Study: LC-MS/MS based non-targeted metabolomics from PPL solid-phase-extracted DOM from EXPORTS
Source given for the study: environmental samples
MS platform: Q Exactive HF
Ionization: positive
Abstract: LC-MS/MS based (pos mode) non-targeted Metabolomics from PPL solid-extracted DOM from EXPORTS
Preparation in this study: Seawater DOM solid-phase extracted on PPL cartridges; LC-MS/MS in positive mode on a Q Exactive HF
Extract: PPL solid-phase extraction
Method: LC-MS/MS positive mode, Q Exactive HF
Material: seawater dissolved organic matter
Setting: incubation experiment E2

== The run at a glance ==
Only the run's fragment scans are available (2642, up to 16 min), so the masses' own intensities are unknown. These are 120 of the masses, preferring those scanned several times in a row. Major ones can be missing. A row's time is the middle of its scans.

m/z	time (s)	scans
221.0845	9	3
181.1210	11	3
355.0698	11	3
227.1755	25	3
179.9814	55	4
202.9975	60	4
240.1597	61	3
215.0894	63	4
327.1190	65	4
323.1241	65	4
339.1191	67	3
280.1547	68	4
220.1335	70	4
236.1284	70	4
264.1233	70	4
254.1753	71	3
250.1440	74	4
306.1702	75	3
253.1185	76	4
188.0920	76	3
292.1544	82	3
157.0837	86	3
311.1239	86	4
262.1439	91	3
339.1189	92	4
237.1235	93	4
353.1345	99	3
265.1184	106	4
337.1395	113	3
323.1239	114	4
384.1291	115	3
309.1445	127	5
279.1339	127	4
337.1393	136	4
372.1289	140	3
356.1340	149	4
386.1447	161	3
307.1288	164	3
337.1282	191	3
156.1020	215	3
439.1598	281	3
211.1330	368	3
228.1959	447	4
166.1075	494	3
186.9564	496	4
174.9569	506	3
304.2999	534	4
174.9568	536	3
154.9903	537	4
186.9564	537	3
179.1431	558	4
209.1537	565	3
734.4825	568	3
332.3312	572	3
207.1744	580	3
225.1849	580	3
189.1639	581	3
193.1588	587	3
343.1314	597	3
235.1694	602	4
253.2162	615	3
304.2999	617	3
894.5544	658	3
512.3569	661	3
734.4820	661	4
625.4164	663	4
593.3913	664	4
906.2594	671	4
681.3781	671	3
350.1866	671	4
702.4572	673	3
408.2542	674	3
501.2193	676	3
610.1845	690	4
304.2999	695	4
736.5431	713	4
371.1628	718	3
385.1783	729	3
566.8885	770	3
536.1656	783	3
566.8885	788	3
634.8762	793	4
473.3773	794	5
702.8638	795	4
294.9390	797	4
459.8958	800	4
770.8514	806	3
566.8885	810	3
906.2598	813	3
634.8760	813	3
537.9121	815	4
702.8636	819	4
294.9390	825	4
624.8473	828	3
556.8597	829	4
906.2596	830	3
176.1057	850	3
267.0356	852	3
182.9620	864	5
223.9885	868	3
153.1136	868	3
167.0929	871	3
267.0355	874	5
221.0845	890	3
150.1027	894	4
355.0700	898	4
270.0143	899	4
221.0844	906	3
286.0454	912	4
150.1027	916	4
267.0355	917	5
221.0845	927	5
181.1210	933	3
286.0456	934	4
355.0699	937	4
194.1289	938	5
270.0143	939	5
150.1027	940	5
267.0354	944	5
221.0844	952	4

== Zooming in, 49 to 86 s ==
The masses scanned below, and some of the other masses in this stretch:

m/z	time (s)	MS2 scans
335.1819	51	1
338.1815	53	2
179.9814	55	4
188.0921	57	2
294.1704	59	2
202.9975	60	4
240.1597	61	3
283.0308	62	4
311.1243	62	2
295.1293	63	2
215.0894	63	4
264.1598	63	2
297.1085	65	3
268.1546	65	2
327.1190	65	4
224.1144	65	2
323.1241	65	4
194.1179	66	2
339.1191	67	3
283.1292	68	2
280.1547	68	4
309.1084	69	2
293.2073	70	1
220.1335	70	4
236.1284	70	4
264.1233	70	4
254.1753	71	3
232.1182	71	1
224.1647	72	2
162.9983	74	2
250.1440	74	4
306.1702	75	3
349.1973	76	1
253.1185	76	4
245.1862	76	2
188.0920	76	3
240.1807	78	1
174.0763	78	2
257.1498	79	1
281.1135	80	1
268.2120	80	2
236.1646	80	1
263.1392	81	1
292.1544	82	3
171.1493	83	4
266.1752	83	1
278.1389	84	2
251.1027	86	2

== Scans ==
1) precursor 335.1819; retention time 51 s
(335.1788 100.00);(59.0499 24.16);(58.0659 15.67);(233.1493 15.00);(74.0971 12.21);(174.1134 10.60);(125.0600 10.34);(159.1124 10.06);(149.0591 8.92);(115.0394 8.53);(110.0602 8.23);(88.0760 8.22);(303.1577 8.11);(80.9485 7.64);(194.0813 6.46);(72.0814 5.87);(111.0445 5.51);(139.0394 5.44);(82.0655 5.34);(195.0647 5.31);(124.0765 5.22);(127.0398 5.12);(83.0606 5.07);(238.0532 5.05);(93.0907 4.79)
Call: Precursor loses CH4O to 303.1577. By mass alone: 174.1134 C8H16NO3+, 139.0394 C7H7O3+, 127.0398 C6H7O3+, 125.0600 C7H9O2+, 124.0765 C7H10NO+, 115.0394 C5H7O3+, 111.0445 C6H7O2+, 110.0602 C6H8NO+, 88.0760 C4H10NO+, 83.0606 C4H7N2+, 82.0655 C5H8N+, 74.0971 C4H12N+, 72.0814 C4H10N+. No confident formula. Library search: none.

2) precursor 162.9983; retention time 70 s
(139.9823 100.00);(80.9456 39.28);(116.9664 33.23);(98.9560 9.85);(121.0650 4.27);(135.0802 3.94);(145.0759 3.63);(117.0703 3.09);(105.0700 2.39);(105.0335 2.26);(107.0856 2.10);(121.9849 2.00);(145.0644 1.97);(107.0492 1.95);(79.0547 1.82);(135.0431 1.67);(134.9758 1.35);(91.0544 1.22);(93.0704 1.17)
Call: Reads as inorganic or metal-containing ion.

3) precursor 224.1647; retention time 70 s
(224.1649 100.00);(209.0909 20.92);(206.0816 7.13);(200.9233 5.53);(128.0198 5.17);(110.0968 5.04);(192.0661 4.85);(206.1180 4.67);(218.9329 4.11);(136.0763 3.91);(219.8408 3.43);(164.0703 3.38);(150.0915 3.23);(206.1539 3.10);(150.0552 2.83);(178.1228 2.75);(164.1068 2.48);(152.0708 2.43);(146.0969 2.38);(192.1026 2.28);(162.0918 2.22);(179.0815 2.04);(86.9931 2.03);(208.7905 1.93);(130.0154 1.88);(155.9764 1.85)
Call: Best ion formula, uncertain: C13H22NO2+. A better scan would help confirm this.

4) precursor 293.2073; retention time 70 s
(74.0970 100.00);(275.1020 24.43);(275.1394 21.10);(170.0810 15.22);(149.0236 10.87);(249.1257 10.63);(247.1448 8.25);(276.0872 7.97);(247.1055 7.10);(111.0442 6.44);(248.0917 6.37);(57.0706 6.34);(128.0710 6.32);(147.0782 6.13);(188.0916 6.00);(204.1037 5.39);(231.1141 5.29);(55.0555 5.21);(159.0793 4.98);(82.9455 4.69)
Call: Best ion formula, uncertain: C13H29N2O5+. Another ion of the same compound would help confirm this.
Fragment ions:
- m/z 128.0710 C6H10NO2+
- m/z 111.0442 C6H7O2+
- m/z 74.0970 C4H12N+
- m/z 57.0706 C4H9+

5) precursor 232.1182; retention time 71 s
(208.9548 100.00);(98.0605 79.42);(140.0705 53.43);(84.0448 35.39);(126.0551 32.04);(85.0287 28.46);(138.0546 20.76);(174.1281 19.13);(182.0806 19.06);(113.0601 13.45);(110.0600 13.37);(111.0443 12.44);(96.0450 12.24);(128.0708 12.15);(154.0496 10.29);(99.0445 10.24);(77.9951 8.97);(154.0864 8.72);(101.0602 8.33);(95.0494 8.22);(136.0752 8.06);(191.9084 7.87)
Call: Best ion formula, uncertain: C10H18NO5+.
Fragment ions:
- m/z 154.0864 C8H12NO2+ loss of C2H6O3
- m/z 154.0496 C7H8NO3+
- m/z 140.0705 C7H10NO2+ loss of C3H8O3
- m/z 138.0546 C7H8NO2+
- m/z 136.0752 C8H10NO+
- m/z 128.0708 C6H10NO2+
- m/z 126.0551 C6H8NO2+
- m/z 113.0601 C6H9O2+
- m/z 111.0443 C6H7O2+
- m/z 110.0600 C6H8NO+
- m/z 101.0602 C5H9O2+
- m/z 99.0445 C5H7O2+
- m/z 98.0605 C5H8NO+
- m/z 96.0450 C5H6NO+
- m/z 95.0494 C6H7O+
- m/z 85.0287 C4H5O2+
- m/z 84.0448 C4H6NO+

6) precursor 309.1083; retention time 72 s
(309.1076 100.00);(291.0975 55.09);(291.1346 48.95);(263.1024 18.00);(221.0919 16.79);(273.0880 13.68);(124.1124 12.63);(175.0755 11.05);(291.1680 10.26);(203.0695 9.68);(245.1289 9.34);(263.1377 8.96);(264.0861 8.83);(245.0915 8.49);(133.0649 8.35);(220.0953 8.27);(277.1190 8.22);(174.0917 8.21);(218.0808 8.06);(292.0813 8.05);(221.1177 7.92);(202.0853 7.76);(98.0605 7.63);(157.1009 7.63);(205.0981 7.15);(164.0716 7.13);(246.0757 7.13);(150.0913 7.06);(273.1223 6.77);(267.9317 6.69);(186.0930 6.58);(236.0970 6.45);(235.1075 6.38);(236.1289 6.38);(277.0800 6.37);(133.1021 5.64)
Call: Likely formula C14H16N2O6 ([M+H]+, ion C14H17N2O6+).

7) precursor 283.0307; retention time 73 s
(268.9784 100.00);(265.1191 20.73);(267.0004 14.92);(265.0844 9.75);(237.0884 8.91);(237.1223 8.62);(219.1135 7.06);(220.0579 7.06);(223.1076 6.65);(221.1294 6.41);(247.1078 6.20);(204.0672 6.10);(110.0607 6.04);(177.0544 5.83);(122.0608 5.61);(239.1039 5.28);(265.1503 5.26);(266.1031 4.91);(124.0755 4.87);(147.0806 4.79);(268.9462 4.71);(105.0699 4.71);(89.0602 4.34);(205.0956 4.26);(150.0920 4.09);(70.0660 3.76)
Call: No confident formula. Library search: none.

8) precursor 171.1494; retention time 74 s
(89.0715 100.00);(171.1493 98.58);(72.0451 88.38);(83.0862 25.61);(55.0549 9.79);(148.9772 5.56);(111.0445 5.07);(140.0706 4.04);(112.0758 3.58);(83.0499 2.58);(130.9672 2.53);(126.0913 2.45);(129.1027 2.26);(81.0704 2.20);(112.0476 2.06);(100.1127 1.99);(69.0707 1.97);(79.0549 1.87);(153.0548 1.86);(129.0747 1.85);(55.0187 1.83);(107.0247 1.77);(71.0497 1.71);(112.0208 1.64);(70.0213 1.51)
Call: Likely formula C9H18N2O ([M+H]+, ion C9H19N2O+).
Structure candidates for C9H18N2O [M+H]+, most likely first:
- 3-Cyclohexyl-1,1-dimethylurea, CN(C)C(=O)NC1CCCCC1 0.14
- something else 0.86
Fragment ions:
- m/z 171.1493 precursor
- m/z 89.0715 C3H9N2O+ loss of C6H10
- m/z 83.0862 C6H11+ loss of C3H8N2O
- m/z 72.0451 C3H6NO+ loss of C6H13N
- m/z 55.0549 C4H7+

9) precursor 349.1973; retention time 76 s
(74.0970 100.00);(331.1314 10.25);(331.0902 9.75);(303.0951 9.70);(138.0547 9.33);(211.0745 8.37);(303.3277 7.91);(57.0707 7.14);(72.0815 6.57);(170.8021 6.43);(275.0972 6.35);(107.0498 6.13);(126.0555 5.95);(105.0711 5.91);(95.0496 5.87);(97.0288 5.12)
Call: By mass alone: 126.0555 C6H8NO2+, 107.0498 C7H7O+, 97.0288 C5H5O2+, 95.0496 C6H7O+, 74.0970 C4H12N+, 72.0815 C4H10N+. Ranked ion formulas (unconfirmed): C15H29N2O7+ 0.22. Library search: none.

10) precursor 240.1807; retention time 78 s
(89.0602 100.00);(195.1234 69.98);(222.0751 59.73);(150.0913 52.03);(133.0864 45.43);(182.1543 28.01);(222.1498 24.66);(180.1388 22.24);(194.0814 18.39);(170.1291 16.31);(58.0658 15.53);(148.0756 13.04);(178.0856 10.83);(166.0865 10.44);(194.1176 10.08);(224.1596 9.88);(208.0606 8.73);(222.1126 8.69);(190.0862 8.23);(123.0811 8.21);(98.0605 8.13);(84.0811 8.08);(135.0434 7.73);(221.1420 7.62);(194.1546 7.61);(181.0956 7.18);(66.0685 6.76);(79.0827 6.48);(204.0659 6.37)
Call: Best ion formula, uncertain: C10H26NO5+.

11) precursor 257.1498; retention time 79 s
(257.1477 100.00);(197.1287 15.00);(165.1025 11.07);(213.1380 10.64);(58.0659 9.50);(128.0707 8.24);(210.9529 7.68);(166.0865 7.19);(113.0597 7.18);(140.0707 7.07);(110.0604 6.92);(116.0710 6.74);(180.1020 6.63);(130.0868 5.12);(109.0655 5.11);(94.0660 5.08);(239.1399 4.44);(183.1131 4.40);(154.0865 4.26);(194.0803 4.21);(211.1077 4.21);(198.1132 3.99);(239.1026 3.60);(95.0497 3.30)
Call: Precursor loses H2O to 239.1399, C2H6O to 211.1077, C2H4O2 to 197.1287, C3H9NO2 to 166.0865. By mass alone: 165.1025 C9H13N2O+, 154.0865 C8H12NO2+, 140.0707 C7H10NO2+, 130.0868 C6H12NO2+, 128.0707 C6H10NO2+, 116.0710 C5H10NO2+, 113.0597 C6H9O2+, 110.0604 C6H8NO+, 109.0655 C7H9O+, 95.0497 C6H7O+. No confident formula. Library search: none.

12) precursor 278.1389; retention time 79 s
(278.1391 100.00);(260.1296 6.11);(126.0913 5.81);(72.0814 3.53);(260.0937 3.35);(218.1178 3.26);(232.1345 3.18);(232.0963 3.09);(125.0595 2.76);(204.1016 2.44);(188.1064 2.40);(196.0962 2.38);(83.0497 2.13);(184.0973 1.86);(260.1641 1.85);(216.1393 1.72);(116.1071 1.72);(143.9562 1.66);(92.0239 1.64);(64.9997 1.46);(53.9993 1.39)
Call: Likely formula C15H19NO4 ([M+H]+, ion C15H20NO4+).
Fragment ions:
- m/z 278.1391 precursor
- m/z 260.1296 C15H18NO3+ loss of H2O
- m/z 232.1345 C14H18NO2+ loss of CH2O2
- m/z 218.1178 C13H16NO2+ loss of C2H4O2
- m/z 216.1393 C14H18NO+ loss of CH2O3
- m/z 184.0973 C9H14NO3+ loss of C6H6O
- m/z 126.0913 C7H12NO+
- m/z 125.0595 C7H9O2+
- m/z 116.1071 C6H14NO+
- m/z 83.0497 C5H7O+
- m/z 72.0814 C4H10N+

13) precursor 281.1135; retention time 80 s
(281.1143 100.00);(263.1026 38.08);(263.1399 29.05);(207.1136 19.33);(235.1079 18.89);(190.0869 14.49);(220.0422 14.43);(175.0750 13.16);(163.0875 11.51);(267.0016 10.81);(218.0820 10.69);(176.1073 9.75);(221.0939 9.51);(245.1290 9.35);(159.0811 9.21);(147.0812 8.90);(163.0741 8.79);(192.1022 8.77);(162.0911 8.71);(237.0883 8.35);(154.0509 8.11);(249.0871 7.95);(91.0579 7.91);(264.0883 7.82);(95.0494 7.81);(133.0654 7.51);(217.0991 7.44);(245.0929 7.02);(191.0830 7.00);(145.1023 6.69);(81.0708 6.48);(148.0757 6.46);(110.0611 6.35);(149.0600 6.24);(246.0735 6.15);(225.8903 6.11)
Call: Likely formula C13H16N2O5 ([M+H]+, ion C13H17N2O5+).
Fragment ions:
- m/z 281.1143 precursor
- m/z 264.0883 C13H14NO5+ loss of NH3
- m/z 263.1026 C13H15N2O4+ loss of H2O
- m/z 249.0871 C12H13N2O4+ loss of CH4O
- m/z 245.0929 C13H13N2O3+ loss of 2 H2O
- m/z 237.0883 C11H13N2O4+ loss of C2H4O
- m/z 235.1079 C12H15N2O3+ loss of CH2O2
- m/z 218.0820 C12H12NO3+ loss of CH5NO2
- m/z 207.1136 C11H15N2O2+ loss of C2H2O3
- m/z 192.1022 C11H14NO2+ loss of C2H3NO3
- m/z 191.0830 C10H11N2O2+ loss of C3H6O3
- m/z 190.0869 C11H12NO2+ loss of C2H5NO3
- m/z 176.1073 C11H14NO+
- m/z 175.0750 C11H11O2+
- m/z 163.0875 C9H11N2O+
- m/z 162.0911 C10H12NO+
- m/z 159.0811 C11H11O+
- m/z 154.0509 C7H8NO3+
- m/z 149.0600 C9H9O2+
- m/z 148.0757 C9H10NO+
- m/z 147.0812 C10H11O+
- m/z 145.1023 C11H13+
- m/z 133.0654 C9H9O+
- m/z 110.0611 C6H8NO+
- m/z 95.0494 C6H7O+
- m/z 81.0708 C6H9+

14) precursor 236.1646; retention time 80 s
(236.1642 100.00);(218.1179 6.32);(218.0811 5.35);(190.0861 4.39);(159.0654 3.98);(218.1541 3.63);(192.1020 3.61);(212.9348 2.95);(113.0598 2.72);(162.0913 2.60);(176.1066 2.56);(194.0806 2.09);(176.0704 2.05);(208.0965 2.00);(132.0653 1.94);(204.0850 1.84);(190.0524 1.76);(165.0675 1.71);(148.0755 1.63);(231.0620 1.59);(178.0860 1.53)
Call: Best ion formula, uncertain: C14H22NO2+.

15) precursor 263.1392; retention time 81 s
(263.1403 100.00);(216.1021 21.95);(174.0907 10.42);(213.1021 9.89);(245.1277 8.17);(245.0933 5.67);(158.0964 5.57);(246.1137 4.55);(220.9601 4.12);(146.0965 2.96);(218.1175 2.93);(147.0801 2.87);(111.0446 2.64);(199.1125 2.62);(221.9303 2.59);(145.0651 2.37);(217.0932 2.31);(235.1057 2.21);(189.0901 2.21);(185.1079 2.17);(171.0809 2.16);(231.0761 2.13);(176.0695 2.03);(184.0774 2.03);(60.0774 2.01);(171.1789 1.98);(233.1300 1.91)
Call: Likely formula C14H18N2O3 ([M+H]+, ion C14H19N2O3+).
Fragment ions:
- m/z 263.1403 precursor
- m/z 246.1137 C14H16NO3+ loss of NH3
- m/z 233.1300 C13H17N2O2+ loss of CH2O
- m/z 218.1175 C13H16NO2+ loss of CH3NO
- m/z 216.1021 C13H14NO2+ loss of CH5NO
- m/z 213.1021 C13H13N2O+
- m/z 185.1079 C12H13N2+ loss of C2H6O3
- m/z 171.0809 C12H11O+ loss of C2H8N2O2
- m/z 158.0964 C11H12N+
- m/z 147.0801 C10H11O+
- m/z 146.0965 C10H12N+
- m/z 145.0651 C10H9O+
- m/z 111.0446 C6H7O2+

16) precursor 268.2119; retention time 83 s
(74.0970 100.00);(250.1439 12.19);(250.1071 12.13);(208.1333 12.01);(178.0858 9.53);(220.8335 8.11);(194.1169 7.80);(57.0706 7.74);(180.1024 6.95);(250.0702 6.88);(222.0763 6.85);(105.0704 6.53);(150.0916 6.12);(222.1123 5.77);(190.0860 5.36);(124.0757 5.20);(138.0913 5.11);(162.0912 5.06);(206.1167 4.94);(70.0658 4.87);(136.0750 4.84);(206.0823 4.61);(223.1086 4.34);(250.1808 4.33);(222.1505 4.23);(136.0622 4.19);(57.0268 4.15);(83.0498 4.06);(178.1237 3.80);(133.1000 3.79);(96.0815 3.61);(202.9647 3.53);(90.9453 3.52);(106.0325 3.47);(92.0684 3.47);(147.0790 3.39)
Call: Best ion formula, uncertain: C12H30NO5+. This spectrum alone may not be enough to confirm it.
Fragment ions:
- m/z 105.0704 C8H9+
- m/z 83.0498 C5H7O+
- m/z 57.0706 C4H9+

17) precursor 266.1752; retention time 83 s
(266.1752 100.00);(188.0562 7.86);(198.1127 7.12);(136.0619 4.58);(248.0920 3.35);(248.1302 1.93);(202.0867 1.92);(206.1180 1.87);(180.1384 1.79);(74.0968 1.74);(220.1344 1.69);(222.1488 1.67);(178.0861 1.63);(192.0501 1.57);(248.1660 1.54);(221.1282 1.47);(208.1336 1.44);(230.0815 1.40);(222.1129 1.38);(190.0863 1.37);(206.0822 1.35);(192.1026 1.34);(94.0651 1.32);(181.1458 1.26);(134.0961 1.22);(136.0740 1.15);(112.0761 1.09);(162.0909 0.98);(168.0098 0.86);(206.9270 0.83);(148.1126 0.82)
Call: Likely formula C15H23NO3 ([M+H]+, ion C15H24NO3+). A better scan would help confirm this.
Structure candidates for C15H23NO3 [M+H]+, most likely first:
- Etilefrine pivalate, CCNCC(O)c1cccc(OC(=O)C(C)(C)C)c1 0.19
- something else 0.81
Fragment ions:
- m/z 266.1752 precursor
- m/z 248.1660 C15H22NO2+ loss of H2O
- m/z 222.1488 C13H20NO2+ loss of C2H4O
- m/z 222.1129 C12H16NO3+ loss of C3H8
- m/z 220.1344 C13H18NO2+ loss of C2H6O
- m/z 208.1336 C12H18NO2+ loss of C3H6O
- m/z 206.1180 C12H16NO2+ loss of C3H8O
- m/z 198.1127 C10H16NO3+ loss of C5H8
- m/z 192.1026 C11H14NO2+ loss of C4H10O
- m/z 180.1384 C11H18NO+ loss of C4H6O2
- m/z 178.0861 C10H12NO2+ loss of C5H12O
- m/z 162.0909 C10H12NO+
- m/z 148.1126 C10H14N+
- m/z 134.0961 C9H12N+
- m/z 112.0761 C6H10NO+
- m/z 94.0651 C6H8N+
- m/z 74.0968 C4H12N+

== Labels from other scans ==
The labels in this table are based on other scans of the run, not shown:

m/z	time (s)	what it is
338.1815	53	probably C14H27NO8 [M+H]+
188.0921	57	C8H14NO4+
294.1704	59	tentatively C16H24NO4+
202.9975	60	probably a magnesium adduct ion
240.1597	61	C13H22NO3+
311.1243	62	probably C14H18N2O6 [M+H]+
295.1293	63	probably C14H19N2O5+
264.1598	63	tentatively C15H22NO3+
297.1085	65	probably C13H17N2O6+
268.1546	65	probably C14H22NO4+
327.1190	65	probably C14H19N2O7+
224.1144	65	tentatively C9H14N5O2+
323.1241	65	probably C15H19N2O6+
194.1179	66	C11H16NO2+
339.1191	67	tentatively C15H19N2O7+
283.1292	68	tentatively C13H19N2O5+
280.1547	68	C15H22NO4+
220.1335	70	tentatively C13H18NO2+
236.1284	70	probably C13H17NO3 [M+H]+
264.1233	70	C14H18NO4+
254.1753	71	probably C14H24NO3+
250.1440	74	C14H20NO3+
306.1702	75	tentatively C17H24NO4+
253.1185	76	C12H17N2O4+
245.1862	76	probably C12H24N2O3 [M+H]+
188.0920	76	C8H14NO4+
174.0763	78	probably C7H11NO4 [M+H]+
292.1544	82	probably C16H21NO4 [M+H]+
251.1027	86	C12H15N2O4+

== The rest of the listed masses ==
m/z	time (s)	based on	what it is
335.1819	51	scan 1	unknown
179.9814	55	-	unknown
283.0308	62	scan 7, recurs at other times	unknown (perhaps background, or a peak's tail)
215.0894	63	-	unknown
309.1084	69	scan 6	probably C14H16N2O6 [M+H]+
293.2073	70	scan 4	tentatively C13H29N2O5+
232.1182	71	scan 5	tentatively C10H18NO5+
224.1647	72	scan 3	tentatively C13H22NO2+
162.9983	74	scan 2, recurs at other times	probably an inorganic or metal-containing ion (perhaps background, or a peak's tail)
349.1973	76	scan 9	unknown
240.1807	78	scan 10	tentatively C10H26NO5+, in a PEG-type series, so probably a contaminant
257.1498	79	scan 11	unknown
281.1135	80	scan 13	probably C13H16N2O5 [M+H]+
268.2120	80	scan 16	tentatively C12H30NO5+
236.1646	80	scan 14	tentatively C14H22NO2+
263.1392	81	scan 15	probably C14H18N2O3 [M+H]+
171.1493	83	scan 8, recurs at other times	probably C9H18N2O [M+H]+ (perhaps background, or a peak's tail)
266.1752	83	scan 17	probably C15H23NO3 [M+H]+
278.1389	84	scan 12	probably C15H19NO4 [M+H]+